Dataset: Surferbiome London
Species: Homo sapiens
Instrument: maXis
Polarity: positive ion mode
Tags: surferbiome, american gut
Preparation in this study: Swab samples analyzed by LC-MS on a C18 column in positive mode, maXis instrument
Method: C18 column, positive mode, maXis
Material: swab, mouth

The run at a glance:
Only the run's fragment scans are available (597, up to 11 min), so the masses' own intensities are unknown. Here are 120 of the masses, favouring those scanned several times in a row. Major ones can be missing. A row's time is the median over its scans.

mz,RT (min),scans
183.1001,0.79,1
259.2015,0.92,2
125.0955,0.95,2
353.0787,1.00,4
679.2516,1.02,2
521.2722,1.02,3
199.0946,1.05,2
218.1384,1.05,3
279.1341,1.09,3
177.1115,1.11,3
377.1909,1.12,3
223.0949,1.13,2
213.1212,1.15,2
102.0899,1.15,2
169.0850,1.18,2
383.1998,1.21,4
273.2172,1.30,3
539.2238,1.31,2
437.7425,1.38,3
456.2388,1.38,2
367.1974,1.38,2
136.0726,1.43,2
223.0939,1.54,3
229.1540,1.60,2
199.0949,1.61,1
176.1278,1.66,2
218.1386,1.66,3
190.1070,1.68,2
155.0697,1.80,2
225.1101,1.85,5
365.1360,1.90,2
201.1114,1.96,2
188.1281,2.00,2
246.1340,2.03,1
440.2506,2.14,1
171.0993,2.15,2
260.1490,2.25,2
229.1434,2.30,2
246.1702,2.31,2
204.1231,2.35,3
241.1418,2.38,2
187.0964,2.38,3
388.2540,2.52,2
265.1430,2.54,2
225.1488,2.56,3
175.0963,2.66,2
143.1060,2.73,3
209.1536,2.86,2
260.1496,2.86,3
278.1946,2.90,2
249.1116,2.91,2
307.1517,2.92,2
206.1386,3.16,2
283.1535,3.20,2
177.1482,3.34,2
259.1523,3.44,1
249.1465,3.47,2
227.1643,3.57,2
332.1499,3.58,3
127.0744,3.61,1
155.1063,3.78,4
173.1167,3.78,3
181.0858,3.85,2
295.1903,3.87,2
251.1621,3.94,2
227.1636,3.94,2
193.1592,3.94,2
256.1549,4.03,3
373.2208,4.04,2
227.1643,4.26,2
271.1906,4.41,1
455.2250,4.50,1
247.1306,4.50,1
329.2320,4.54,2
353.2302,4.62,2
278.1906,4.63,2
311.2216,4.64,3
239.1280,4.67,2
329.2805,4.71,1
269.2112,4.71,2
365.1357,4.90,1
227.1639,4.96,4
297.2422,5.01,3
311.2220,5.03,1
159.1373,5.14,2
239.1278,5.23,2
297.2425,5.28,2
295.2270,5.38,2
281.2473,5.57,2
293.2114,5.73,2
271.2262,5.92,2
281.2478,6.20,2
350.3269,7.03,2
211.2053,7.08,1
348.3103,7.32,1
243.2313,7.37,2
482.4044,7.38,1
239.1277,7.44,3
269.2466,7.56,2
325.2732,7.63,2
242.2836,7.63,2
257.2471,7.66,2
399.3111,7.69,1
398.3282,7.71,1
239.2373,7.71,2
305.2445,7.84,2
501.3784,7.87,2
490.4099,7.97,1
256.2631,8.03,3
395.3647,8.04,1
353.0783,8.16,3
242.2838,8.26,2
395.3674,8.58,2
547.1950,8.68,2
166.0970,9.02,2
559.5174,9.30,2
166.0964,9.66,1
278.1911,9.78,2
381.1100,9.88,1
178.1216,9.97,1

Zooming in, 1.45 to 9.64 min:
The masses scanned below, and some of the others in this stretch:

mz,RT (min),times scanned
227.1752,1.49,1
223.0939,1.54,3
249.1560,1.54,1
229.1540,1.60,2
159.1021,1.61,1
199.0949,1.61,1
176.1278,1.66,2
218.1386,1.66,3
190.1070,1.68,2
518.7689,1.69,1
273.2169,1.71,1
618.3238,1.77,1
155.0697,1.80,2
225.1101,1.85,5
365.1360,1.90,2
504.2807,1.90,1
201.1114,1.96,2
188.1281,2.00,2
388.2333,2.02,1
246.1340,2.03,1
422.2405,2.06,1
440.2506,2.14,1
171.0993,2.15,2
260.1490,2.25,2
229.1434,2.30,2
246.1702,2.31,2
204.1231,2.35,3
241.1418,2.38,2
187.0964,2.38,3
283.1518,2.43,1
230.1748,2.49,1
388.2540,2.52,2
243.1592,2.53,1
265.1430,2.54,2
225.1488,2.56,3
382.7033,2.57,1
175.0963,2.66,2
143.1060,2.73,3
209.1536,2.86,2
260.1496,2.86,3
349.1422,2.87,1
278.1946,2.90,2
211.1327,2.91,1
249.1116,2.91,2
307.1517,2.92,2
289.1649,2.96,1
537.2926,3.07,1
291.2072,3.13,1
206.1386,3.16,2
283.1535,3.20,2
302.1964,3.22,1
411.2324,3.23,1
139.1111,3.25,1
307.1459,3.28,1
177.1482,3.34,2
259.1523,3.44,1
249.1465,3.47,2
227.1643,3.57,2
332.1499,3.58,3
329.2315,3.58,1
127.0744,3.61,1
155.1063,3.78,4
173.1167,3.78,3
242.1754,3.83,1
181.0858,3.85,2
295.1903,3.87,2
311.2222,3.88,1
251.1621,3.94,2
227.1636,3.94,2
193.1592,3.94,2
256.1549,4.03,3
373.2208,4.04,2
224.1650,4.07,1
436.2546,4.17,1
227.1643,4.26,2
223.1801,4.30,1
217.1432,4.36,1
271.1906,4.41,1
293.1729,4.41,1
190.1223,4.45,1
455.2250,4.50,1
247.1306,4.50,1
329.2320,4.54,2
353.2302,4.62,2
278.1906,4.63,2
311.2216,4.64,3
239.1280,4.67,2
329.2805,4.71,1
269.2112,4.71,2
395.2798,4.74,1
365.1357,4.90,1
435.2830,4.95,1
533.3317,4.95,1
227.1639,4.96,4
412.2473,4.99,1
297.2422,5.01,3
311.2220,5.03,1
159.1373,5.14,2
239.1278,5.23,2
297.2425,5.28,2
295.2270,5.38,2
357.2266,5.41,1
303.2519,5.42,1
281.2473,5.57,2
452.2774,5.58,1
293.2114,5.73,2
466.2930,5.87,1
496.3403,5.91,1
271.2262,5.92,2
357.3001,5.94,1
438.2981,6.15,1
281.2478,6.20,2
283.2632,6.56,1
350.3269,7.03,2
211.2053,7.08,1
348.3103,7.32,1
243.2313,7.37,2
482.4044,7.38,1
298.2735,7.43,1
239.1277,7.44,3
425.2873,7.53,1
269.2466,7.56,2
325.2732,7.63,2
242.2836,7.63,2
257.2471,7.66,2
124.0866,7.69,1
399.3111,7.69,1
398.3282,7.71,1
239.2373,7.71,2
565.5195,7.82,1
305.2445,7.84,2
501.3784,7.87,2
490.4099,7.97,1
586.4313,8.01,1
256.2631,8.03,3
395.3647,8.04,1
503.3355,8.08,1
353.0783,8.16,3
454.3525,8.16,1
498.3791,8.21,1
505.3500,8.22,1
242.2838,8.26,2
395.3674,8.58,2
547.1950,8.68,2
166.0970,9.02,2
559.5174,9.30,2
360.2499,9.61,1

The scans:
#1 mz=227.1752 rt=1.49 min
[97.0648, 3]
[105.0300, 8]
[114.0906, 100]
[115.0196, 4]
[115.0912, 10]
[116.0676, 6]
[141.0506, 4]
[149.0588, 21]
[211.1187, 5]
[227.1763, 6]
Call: Ion formula C12H23N2O2+; adduct and structure open. Estimated probability 0.92.
Annotated peaks:
227.1763 C12H23N2O2+ (precursor)
114.0906 C6H12NO+

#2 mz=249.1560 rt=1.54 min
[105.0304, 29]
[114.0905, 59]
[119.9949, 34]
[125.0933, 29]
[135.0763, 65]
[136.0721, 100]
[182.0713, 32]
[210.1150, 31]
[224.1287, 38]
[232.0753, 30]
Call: Tentative composition C12H22N2NaO2+. Another ion of the same compound would help confirm this. Much of the strong signal is not assigned to this ion.

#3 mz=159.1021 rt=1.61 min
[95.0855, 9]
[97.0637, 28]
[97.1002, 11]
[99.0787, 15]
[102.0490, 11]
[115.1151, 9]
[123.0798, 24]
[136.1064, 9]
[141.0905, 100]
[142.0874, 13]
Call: Ion formula C8H15O3+; adduct and structure open. Estimated probability 0.99.
Annotated peaks:
141.0905 C8H13O2+ (loss of H2O)
123.0798 C8H11O+ (loss of 2 H2O)
97.1002 C7H13+ (loss of CH2O3)
97.0637 C6H9O+ (loss of C2H6O2)
95.0855 C7H11+ (loss of CH2O2 + H2O)

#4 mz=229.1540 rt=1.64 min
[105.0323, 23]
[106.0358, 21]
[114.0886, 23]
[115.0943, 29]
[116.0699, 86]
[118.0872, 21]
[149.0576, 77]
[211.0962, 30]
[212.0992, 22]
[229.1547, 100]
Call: Tentative composition C11H21N2O3+. This spectrum alone may not be enough to confirm it. Much of the strong signal is not assigned to this ion.

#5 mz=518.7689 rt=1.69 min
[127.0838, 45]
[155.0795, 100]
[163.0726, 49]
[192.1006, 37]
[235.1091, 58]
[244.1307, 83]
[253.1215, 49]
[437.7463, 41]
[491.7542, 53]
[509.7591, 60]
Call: Losses from the precursor: HCN to 491.7542.

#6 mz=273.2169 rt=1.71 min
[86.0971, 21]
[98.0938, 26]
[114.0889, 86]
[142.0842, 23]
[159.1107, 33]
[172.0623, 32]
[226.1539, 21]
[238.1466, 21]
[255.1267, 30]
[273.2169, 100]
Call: Small ions: 86.0971 C5H12N+. Commonly read as 86.0971 (leucine or isoleucine immonium), though other structures fit.

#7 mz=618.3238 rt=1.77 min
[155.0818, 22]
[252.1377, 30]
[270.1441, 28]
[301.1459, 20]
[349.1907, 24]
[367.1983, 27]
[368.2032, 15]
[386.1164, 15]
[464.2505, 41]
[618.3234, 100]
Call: C29H44N7O8+; most likely C29H43N7O8 as [M+H]+. No structure assigned. This scan alone may not settle the call. Estimated probability 0.82.
Possible structures for C29H43N7O8 [M+H]+ (probability):
NCC(=O)N1CCCC1C(=O)N1CCCC1C(=O)N1CCCC1C(=O)N1CCCC1C(=O)N1CCCC1C(=O)NCC(=O)O (in silico), p=0.13
something else, p=0.87
Annotated peaks:
618.3234 C29H44N7O8+ (precursor)
386.1164 C13H18N6O8+•
349.1907 C22H25N2O2+
301.1459 C7H21N6O7+
252.1377 C17H18NO+
155.0818 C7H11N2O2+

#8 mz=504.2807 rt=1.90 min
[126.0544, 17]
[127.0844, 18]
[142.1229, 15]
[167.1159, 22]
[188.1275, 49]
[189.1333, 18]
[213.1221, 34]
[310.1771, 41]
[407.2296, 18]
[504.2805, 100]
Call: Small ions: 142.1229 C8H16NO+.

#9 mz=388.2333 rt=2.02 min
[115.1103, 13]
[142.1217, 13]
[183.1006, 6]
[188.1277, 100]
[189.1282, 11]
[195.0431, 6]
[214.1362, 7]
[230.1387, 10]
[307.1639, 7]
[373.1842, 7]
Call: C19H34NO7+; most likely C19H33NO7 as [M+H]+. No structure assigned. Estimated probability 0.78.
Annotated peaks:
230.1387 C11H20NO4+
195.0431 C13H7O2+
188.1277 C9H18NO3+
183.1006 C10H15O3+
142.1217 C8H16NO+
115.1103 C7H15O+

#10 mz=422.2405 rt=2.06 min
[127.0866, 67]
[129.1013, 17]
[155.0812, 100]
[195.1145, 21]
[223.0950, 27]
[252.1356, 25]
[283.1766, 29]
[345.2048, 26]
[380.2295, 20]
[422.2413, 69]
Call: Losses from the precursor: C2H2O to 380.2295. Small ions: 127.0866 C6H11N2O+.

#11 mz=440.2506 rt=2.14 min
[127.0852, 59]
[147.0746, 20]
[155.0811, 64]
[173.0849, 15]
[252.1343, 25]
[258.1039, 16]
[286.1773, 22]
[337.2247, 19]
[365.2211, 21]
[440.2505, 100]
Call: Tentative composition C20H34N5O6+. Estimated probability 0.57.
Possible structures for C20H33N5O6 [M+H]+ (probability):
CCC(C)C(NC(=O)C1CCCN1C(=O)CN)C(=O)NCC(=O)N1CCCC1C(=O)O, p=0.09
CC(NC(=O)C(NC(=O)C1CCCN1C(=O)C1CCCN1C(=O)CN)C(C)C)C(=O)O, p=0.07
CCC(C)C(NC(=O)C1CCCN1C(=O)CNC(=O)C1CCCN1)C(=O)NCC(=O)O, p=0.03
something else, p=0.81
Annotated peaks:
440.2505 C20H34N5O6+ (precursor)
155.0811 C7H11N2O2+
127.0852 C6H11N2O+

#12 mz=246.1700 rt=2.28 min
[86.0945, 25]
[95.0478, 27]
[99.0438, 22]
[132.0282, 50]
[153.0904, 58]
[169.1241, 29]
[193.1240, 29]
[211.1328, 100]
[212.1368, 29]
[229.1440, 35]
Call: Ion formula C12H24NO4+; adduct and structure open. Estimated probability 1.00.
Annotated peaks:
211.1328 C12H19O3+ (loss of H2O + NH3)
153.0904 C9H13O2+
99.0438 C5H7O2+
95.0478 C6H7O+

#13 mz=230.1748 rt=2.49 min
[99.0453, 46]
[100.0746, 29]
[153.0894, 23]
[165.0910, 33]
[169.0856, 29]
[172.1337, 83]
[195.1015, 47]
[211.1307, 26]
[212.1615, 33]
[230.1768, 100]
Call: No confident match or formula.

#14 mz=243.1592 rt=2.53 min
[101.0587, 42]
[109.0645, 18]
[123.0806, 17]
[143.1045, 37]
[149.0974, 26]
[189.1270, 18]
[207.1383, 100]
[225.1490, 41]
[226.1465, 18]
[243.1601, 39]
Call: C13H23O4+; most likely C13H22O4 as [M+H]+. No structure assigned. Estimated probability 0.91.
Annotated peaks:
243.1601 C13H23O4+ (precursor)
225.1490 C13H21O3+ (loss of H2O)
207.1383 C13H19O2+ (loss of 2 H2O)
189.1270 C13H17O+ (loss of 3 H2O)
123.0806 C8H11O+
109.0645 C7H9O+
101.0587 C5H9O2+

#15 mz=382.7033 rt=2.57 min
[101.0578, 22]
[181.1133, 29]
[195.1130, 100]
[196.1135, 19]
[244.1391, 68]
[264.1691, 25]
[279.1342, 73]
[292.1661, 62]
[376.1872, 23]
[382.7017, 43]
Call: Unassigned.

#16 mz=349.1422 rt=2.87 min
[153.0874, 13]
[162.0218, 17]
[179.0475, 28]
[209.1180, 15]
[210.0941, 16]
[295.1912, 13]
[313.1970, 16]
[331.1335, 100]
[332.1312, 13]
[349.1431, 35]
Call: Not annotated.

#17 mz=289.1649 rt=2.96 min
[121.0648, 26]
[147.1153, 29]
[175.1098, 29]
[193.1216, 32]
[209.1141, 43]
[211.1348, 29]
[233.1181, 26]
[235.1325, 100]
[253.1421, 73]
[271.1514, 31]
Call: C14H25O6+; most likely C14H24O6 as [M+H]+. No structure assigned.

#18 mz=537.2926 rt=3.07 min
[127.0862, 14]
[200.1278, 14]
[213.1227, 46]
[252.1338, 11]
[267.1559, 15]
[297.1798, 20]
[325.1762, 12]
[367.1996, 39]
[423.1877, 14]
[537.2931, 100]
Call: Tentative formulas, best first: C26H41N4O8+, score 0.25.

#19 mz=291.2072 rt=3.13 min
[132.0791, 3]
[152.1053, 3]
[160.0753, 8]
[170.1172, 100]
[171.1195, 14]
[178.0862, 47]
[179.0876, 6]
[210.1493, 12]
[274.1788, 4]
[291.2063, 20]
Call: Tentative composition C17H27N2O2+. Estimated probability 0.81.
Annotated peaks:
291.2063 C17H27N2O2+ (precursor)
274.1788 C17H24NO2+ (loss of NH3)
210.1493 C12H20NO2+ (loss of C5H7N)
178.0862 C10H12NO2+
170.1172 C9H16NO2+
160.0753 C10H10NO+

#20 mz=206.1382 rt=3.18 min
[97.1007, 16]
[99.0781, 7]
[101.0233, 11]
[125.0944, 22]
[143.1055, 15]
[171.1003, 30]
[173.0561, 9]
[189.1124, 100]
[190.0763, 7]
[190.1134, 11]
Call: Ion formula C9H20NO4+; adduct and structure open. Estimated probability 0.98.
Annotated peaks:
189.1124 C9H17O4+ (loss of NH3)
171.1003 C9H15O3+ (loss of H2O + NH3)
143.1055 C8H15O2+ (loss of CH5NO2)
101.0233 C4H5O3+
97.1007 C7H13+

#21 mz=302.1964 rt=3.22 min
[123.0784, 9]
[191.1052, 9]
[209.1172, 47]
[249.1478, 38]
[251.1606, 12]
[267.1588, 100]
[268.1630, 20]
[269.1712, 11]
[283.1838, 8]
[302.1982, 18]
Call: C15H28NO5+; most likely C15H24O5 as [M+NH4]+. No structure assigned. Estimated probability 0.93.
Annotated peaks:
302.1982 C15H28NO5+ (precursor)
267.1588 C15H23O4+ (loss of H2O + NH3)
249.1478 C15H21O3+ (loss of 2 H2O + NH3)
209.1172 C12H17O3+
191.1052 C12H15O2+

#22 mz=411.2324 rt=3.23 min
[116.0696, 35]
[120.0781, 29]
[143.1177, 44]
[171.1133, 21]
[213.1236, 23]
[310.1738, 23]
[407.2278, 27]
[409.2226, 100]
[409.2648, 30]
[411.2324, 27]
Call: Small ions: 143.1177 C7H15N2O+, 116.0696 C5H10NO2+.

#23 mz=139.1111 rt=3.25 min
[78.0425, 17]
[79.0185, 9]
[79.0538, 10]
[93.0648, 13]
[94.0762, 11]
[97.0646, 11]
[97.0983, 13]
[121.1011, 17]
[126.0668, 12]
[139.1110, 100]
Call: Ion formula C9H15O+; adduct and structure open.

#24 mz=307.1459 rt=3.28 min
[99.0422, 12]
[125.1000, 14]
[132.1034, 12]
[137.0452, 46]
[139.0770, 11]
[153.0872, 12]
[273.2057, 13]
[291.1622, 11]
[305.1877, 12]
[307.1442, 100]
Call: Not annotated.

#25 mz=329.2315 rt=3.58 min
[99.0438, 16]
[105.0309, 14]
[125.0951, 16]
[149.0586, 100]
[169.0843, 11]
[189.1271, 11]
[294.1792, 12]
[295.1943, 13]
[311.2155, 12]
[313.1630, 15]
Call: Tentative composition C18H33O5+. Estimated probability 0.54.
Annotated peaks:
169.0843 C9H13O3+
149.0586 C9H9O2+
125.0951 C8H13O+
99.0438 C5H7O2+

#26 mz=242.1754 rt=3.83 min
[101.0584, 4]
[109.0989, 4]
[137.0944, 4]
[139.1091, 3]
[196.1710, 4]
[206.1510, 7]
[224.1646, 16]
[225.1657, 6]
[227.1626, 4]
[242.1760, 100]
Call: Losses from the precursor: H2O to 224.1646.

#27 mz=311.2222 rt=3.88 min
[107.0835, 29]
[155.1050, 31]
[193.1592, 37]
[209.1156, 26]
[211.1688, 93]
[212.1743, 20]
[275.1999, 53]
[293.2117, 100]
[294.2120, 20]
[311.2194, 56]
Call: Ion formula C18H31O4+; adduct and structure open. Estimated probability 0.99.
Annotated peaks:
311.2194 C18H31O4+ (precursor)
293.2117 C18H29O3+ (loss of H2O)
275.1999 C18H27O2+ (loss of 2 H2O)
211.1688 C13H23O2+
209.1156 C12H17O3+
155.1050 C9H15O2+

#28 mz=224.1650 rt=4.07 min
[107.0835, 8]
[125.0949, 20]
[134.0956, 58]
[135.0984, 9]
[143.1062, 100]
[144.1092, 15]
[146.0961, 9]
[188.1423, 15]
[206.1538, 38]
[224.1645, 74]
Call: C13H22NO2+; most likely C13H21NO2 as [M+H]+. No structure assigned. Estimated probability 0.95.
Annotated peaks:
224.1645 C13H22NO2+ (precursor)
206.1538 C13H20NO+ (loss of H2O)
188.1423 C13H18N+ (loss of 2 H2O)
146.0961 C10H12N+
143.1062 C8H15O2+ (loss of C5H7N)
134.0956 C9H12N+ (loss of C4H10O2)
125.0949 C8H13O+ (loss of C5H9NO)

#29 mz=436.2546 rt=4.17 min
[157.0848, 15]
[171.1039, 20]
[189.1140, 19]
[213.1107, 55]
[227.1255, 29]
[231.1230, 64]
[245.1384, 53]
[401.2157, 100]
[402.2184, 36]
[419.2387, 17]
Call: Ion formula C20H38NO9+; adduct and structure open. Estimated probability 0.99.
Annotated peaks:
401.2157 C20H33O8+ (loss of H2O + NH3)
245.1384 C12H21O5+
231.1230 C11H19O5+
227.1255 C12H19O4+
213.1107 C11H17O4+
189.1140 C12H15NO+•
171.1039 C12H13N+•
157.0848 C8H13O3+

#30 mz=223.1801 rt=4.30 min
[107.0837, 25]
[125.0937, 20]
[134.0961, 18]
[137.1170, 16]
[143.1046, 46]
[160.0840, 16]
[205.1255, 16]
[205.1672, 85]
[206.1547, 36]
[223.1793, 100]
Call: Tentative composition C13H23N2O+.

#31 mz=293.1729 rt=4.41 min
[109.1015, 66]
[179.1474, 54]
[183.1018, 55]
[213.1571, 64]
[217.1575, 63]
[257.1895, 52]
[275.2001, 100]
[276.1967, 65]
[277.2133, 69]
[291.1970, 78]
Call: Ion formula C15H26NaO4+; adduct and structure open. Another ion of the same compound would help confirm this. Much of the strong signal is not assigned to this ion.

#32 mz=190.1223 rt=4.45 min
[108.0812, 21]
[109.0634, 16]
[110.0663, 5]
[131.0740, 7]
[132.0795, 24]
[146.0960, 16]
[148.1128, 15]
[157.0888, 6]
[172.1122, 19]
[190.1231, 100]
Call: C12H16NO+; most likely C12H15NO as [M+H]+. No structure assigned. Estimated probability 0.81.
Possible structures for C12H15NO [M+H]+ (probability):
4-(3-methylanilino)pent-3-en-2-one, CC(=O)C=C(C)Nc1cccc(C)c1, p=0.20
4-(4-methylanilino)pent-3-en-2-one, CC(=O)C=C(C)Nc1ccc(C)cc1, p=0.14
something else, p=0.66
Annotated peaks:
190.1231 C12H16NO+ (precursor)
172.1122 C12H14N+ (loss of H2O)
157.0888 C11H11N+•
146.0960 C10H12N+ (loss of C2H4O)
132.0795 C9H10N+ (loss of C3H6O)
109.0634 C7H9O+ (loss of C5H7N)
108.0812 C7H10N+ (loss of C5H6O)

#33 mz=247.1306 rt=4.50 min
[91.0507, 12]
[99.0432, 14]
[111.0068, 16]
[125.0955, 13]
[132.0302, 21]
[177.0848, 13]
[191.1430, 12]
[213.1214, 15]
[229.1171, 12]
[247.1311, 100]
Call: Tentative composition C13H20NaO3+.

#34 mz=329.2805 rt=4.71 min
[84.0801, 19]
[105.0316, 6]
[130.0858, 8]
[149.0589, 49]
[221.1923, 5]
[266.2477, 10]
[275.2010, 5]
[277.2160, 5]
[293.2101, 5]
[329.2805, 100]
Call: [M+H]+ of C18H36N2O3; a weak lead is Lys-C12:0, CCCCCCCCCCCC(=O)NC(CCCCN)C(=O)O or something close to it. Estimated probability 0.57.
Possible structures for C18H36N2O3 [M+H]+ (probability):
Lys-C12:0, CCCCCCCCCCCC(=O)NC(CCCCN)C(=O)O, p=0.09
Lauroyl Lysine, CCCCCCCCCCCC(=O)NCCCCC(N)C(=O)O, p=0.07
something else, p=0.84
Annotated peaks:
329.2805 C18H37N2O3+ (precursor)
266.2477 C17H32NO+ (loss of CH5NO2)
149.0589 C9H9O2+
130.0858 C6H12NO2+
84.0801 C5H10N+

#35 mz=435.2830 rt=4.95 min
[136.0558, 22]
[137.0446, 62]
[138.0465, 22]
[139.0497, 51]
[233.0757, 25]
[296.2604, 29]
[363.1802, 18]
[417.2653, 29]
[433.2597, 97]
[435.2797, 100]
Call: Small ions: 139.0497 C6H7N2O2+.

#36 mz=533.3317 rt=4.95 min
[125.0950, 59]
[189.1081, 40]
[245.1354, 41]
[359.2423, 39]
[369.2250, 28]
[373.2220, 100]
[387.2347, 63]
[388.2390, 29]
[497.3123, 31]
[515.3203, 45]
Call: Losses from the precursor: H2O to 515.3203.

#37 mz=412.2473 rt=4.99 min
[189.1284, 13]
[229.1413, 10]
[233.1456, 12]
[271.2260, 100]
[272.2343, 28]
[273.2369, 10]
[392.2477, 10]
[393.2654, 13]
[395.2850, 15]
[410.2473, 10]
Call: [M+H]+ of LPE 13:0, C18H38NO7P (rule-based lipid annotation).
Annotated peaks:
271.2260 C16H31O3+
229.1413 C12H21O4+

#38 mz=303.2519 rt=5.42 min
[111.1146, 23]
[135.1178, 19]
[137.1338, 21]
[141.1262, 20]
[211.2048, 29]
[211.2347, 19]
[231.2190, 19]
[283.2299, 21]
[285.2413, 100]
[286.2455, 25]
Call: Tentative composition C17H35O4+. Much of the strong signal is not assigned to this ion.

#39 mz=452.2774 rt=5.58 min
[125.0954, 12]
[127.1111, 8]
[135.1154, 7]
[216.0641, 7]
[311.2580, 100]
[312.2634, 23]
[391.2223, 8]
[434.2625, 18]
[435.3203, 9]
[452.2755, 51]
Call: Fragments are those of a lysophosphatidylethanolamine. Mass fits LPE 16:1, C21H42NO7P, as [M+H]+. Double-bond position and branching are not determined.
Annotated peaks:
452.2755 C21H43NO7P+ (precursor)
434.2625 C21H41NO6P+ (loss of H2O)
391.2223 C19H36O6P+ (loss of C2H7NO)
311.2580 C19H35O3+
135.1154 C10H15+
127.1111 C8H15O+
125.0954 C8H13O+

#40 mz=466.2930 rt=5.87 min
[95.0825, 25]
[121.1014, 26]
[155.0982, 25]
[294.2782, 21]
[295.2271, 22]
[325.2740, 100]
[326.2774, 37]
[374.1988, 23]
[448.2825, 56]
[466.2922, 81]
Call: Fragments are those of a lysophosphatidylethanolamine. Mass fits LPE 17:1, C22H44NO7P, as [M+H]+.
Annotated peaks:
466.2922 C22H45NO7P+ (precursor)
448.2825 C22H43NO6P+ (loss of H2O)
325.2740 C20H37O3+
295.2271 C18H31O3+
294.2782 C19H36NO+
121.1014 C9H13+

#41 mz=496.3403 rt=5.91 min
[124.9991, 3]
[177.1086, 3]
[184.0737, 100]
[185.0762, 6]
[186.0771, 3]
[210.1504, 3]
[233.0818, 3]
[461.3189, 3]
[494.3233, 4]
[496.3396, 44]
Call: Ion formula C24H51NO7P+; adduct and structure open. Estimated probability 0.99. Class: Glycerophospholipids.
Annotated peaks:
496.3396 C24H51NO7P+ (precursor)
184.0737 C5H15NO4P+

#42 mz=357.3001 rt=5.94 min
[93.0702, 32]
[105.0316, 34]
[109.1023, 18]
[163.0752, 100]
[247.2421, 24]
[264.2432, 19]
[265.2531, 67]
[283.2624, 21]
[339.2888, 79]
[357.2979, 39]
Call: Ion formula C21H41O4+; adduct and structure open.

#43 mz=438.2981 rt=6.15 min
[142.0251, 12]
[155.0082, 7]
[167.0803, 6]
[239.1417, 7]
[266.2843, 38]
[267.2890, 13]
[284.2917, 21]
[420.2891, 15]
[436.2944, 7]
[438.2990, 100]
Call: Tentatively the lipid LPE O-16:1 (C21H44NO6P, [M+H]+).

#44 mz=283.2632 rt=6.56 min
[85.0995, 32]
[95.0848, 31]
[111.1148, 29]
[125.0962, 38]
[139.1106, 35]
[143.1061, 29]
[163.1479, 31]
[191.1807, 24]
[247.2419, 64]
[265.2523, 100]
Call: Ion formula C18H35O2+; adduct and structure open. Estimated probability 1.00.
Annotated peaks:
265.2523 C18H33O+ (loss of H2O)
247.2419 C18H31+ (loss of 2 H2O)
143.1061 C8H15O2+
139.1106 C9H15O+
125.0962 C8H13O+
95.0848 C7H11+

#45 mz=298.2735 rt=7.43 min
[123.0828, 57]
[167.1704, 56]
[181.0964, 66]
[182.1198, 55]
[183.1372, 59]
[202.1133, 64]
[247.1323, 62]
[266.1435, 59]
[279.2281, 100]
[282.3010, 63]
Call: Tentative composition C18H36NO2+. Much of the strong signal is not assigned to this ion.

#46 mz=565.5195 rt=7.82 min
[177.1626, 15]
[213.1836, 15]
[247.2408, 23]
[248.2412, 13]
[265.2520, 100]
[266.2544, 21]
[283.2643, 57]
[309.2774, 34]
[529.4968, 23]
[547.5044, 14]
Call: Ion formula C36H69O4+; adduct and structure open. Estimated probability 1.00. Class: Fatty Acyls.
Annotated peaks:
547.5044 C36H67O3+ (loss of H2O)
529.4968 C36H65O2+ (loss of 2 H2O)
309.2774 C20H37O2+
265.2520 C18H33O+
247.2408 C18H31+
213.1836 C13H25O2+
177.1626 C13H21+

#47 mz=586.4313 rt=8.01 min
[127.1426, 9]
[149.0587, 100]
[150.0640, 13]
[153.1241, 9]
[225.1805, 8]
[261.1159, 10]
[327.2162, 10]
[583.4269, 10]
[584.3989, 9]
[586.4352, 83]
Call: Not annotated.

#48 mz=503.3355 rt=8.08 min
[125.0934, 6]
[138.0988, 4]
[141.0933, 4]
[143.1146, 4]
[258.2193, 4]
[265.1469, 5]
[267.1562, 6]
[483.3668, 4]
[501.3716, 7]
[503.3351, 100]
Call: Tentative composition C28H48NaO6+.

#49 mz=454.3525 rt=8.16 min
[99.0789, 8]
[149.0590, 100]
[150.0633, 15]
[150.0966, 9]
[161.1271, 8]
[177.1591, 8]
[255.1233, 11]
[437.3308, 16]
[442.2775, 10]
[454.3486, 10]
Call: Tentative composition C26H48NO5+. Estimated probability 0.59.
Annotated peaks:
454.3486 C26H48NO5+ (precursor)
255.1233 C13H19O5+
149.0590 C9H9O2+

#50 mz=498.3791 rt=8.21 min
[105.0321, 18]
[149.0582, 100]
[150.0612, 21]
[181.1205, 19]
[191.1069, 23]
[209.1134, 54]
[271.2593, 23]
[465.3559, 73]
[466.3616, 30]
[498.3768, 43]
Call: Tentative composition C28H52NO6+.

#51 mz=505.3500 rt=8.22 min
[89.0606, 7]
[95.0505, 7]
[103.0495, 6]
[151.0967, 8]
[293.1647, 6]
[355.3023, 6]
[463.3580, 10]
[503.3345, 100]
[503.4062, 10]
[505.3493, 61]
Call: Tentative composition C28H50NaO6+.

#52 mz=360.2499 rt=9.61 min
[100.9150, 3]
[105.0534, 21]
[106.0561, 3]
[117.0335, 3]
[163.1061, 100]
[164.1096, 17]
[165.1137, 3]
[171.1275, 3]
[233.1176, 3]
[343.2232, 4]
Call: Tentative formulas, best first: C17H34N3O5+, score 0.78. If right, neutral C17H33N3O5, [M+H]+. Under C17H34N3O5+: fragment formulas: 163.1061 C6H15N2O3+, 105.0534 C4H9O3+.

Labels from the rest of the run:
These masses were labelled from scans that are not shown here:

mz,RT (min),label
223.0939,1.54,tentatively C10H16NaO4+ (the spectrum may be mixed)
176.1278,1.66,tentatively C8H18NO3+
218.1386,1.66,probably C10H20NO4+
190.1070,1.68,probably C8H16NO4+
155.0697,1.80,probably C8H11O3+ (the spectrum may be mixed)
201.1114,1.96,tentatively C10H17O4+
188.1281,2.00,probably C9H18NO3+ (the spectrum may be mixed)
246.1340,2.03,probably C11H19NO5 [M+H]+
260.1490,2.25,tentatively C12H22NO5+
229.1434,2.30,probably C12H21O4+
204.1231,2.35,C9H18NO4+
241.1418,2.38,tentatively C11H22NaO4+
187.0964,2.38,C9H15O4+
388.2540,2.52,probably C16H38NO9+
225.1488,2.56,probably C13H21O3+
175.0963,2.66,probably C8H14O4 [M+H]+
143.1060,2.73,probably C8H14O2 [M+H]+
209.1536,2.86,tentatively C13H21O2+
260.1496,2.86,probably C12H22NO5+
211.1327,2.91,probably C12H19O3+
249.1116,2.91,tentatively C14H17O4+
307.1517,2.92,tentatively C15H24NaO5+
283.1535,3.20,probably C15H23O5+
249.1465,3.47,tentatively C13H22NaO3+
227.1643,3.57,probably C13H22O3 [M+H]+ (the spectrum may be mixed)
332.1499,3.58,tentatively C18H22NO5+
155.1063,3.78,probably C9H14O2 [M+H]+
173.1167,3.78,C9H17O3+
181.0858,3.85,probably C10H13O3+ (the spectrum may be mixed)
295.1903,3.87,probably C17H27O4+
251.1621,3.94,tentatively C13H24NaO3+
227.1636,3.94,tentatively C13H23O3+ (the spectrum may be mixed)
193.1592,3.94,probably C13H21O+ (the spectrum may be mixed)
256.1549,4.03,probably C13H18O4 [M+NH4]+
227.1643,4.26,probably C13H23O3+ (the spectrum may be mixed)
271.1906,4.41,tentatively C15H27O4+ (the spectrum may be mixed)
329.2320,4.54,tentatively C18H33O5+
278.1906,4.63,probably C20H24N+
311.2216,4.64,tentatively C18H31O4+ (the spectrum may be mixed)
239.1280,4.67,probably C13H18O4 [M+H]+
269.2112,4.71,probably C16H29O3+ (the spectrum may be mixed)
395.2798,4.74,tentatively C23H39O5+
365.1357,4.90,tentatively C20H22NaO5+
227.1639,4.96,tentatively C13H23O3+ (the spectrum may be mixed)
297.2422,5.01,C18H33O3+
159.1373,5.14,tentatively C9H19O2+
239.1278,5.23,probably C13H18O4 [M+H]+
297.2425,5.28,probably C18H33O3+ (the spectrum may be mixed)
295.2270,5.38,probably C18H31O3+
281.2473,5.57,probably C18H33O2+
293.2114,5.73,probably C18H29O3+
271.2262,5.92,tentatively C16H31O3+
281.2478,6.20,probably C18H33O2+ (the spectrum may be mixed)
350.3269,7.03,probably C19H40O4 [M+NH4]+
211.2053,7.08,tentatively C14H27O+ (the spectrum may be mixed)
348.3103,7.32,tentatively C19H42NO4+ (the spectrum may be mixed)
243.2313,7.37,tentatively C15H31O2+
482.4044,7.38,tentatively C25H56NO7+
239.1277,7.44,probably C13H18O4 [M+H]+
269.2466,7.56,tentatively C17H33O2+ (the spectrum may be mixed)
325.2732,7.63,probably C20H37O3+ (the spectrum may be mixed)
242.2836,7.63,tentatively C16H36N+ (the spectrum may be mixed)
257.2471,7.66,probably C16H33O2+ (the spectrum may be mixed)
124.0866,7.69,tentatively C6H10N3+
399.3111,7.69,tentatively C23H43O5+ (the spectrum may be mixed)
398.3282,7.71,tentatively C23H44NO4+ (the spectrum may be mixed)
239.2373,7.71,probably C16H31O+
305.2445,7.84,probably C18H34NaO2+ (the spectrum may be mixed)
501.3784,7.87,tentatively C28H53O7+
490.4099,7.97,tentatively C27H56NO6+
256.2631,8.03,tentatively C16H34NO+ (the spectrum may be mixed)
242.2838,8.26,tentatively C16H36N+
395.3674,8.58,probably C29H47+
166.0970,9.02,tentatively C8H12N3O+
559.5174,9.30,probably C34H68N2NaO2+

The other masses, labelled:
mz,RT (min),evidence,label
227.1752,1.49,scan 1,C12H23N2O2+
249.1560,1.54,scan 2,tentatively C12H22N2NaO2+ (the spectrum may be mixed)
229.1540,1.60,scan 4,tentatively C11H21N2O3+ (the spectrum may be mixed)
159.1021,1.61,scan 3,C8H15O3+
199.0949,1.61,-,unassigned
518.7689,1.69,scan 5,unassigned
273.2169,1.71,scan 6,unassigned
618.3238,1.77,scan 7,probably C29H43N7O8 [M+H]+
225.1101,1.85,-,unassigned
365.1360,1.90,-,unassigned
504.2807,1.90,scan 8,unassigned
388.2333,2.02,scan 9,probably C19H33NO7 [M+H]+
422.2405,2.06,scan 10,unassigned
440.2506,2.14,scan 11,tentatively C20H34N5O6+
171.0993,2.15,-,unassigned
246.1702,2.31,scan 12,C12H24NO4+
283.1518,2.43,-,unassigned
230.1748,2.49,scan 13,unassigned
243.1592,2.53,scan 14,probably C13H22O4 [M+H]+
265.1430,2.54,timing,probably [M+Na]+ of the molecule that gives 243.1592 (C13H22O4)
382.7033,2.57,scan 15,unassigned
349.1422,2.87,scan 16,unassigned
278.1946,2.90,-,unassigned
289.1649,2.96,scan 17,probably C14H24O6 [M+H]+
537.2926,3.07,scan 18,unassigned
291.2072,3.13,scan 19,tentatively C17H27N2O2+
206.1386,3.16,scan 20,C9H20NO4+
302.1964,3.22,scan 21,probably C15H24O5 [M+NH4]+
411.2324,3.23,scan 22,unassigned
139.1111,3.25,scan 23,probably C9H15O+
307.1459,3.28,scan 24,unassigned
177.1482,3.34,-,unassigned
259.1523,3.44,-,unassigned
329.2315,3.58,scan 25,tentatively C18H33O5+
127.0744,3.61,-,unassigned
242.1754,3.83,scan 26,unassigned
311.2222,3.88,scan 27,C18H31O4+
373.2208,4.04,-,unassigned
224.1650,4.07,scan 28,probably C13H21NO2 [M+H]+
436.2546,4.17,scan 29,C20H38NO9+
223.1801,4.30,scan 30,tentatively C13H23N2O+
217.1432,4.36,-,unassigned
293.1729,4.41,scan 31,probably C15H26NaO4+ (the spectrum may be mixed)
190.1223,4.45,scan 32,probably C12H15NO [M+H]+
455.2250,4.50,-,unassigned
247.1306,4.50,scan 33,tentatively C13H20NaO3+
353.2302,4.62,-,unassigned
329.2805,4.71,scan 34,"tentatively Lys-C12:0 or an isomer, C18H36N2O3 [M+H]+"
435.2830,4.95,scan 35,unassigned
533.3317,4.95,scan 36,unassigned
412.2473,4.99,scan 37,"LPE 13:0, C18H38NO7P [M+H]+"
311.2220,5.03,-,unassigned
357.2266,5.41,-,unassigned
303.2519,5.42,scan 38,tentatively C17H35O4+ (the spectrum may be mixed)
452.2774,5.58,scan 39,"LPE 16:1, C21H42NO7P [M+H]+"
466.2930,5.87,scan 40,"LPE 17:1, C22H44NO7P [M+H]+"
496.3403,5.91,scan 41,C24H51NO7P+
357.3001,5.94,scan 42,probably C21H41O4+
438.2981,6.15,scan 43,"tentatively LPE O-16:1, C21H44NO6P [M+H]+"
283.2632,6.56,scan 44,C18H35O2+
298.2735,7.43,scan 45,tentatively C18H36NO2+ (the spectrum may be mixed)
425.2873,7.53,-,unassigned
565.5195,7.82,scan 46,C36H69O4+
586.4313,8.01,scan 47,unassigned
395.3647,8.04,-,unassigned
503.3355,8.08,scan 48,tentatively C28H48NaO6+
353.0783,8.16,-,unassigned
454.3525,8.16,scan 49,tentatively C26H48NO5+
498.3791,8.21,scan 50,tentatively C28H52NO6+
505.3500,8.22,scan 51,tentatively C28H50NaO6+
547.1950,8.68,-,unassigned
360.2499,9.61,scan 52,unassigned

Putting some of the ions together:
- At 2.53 min, 2 masses probably come from one molecule, C13H22O4: 243.1592 [M+H]+ and 265.1430 [M+Na]+.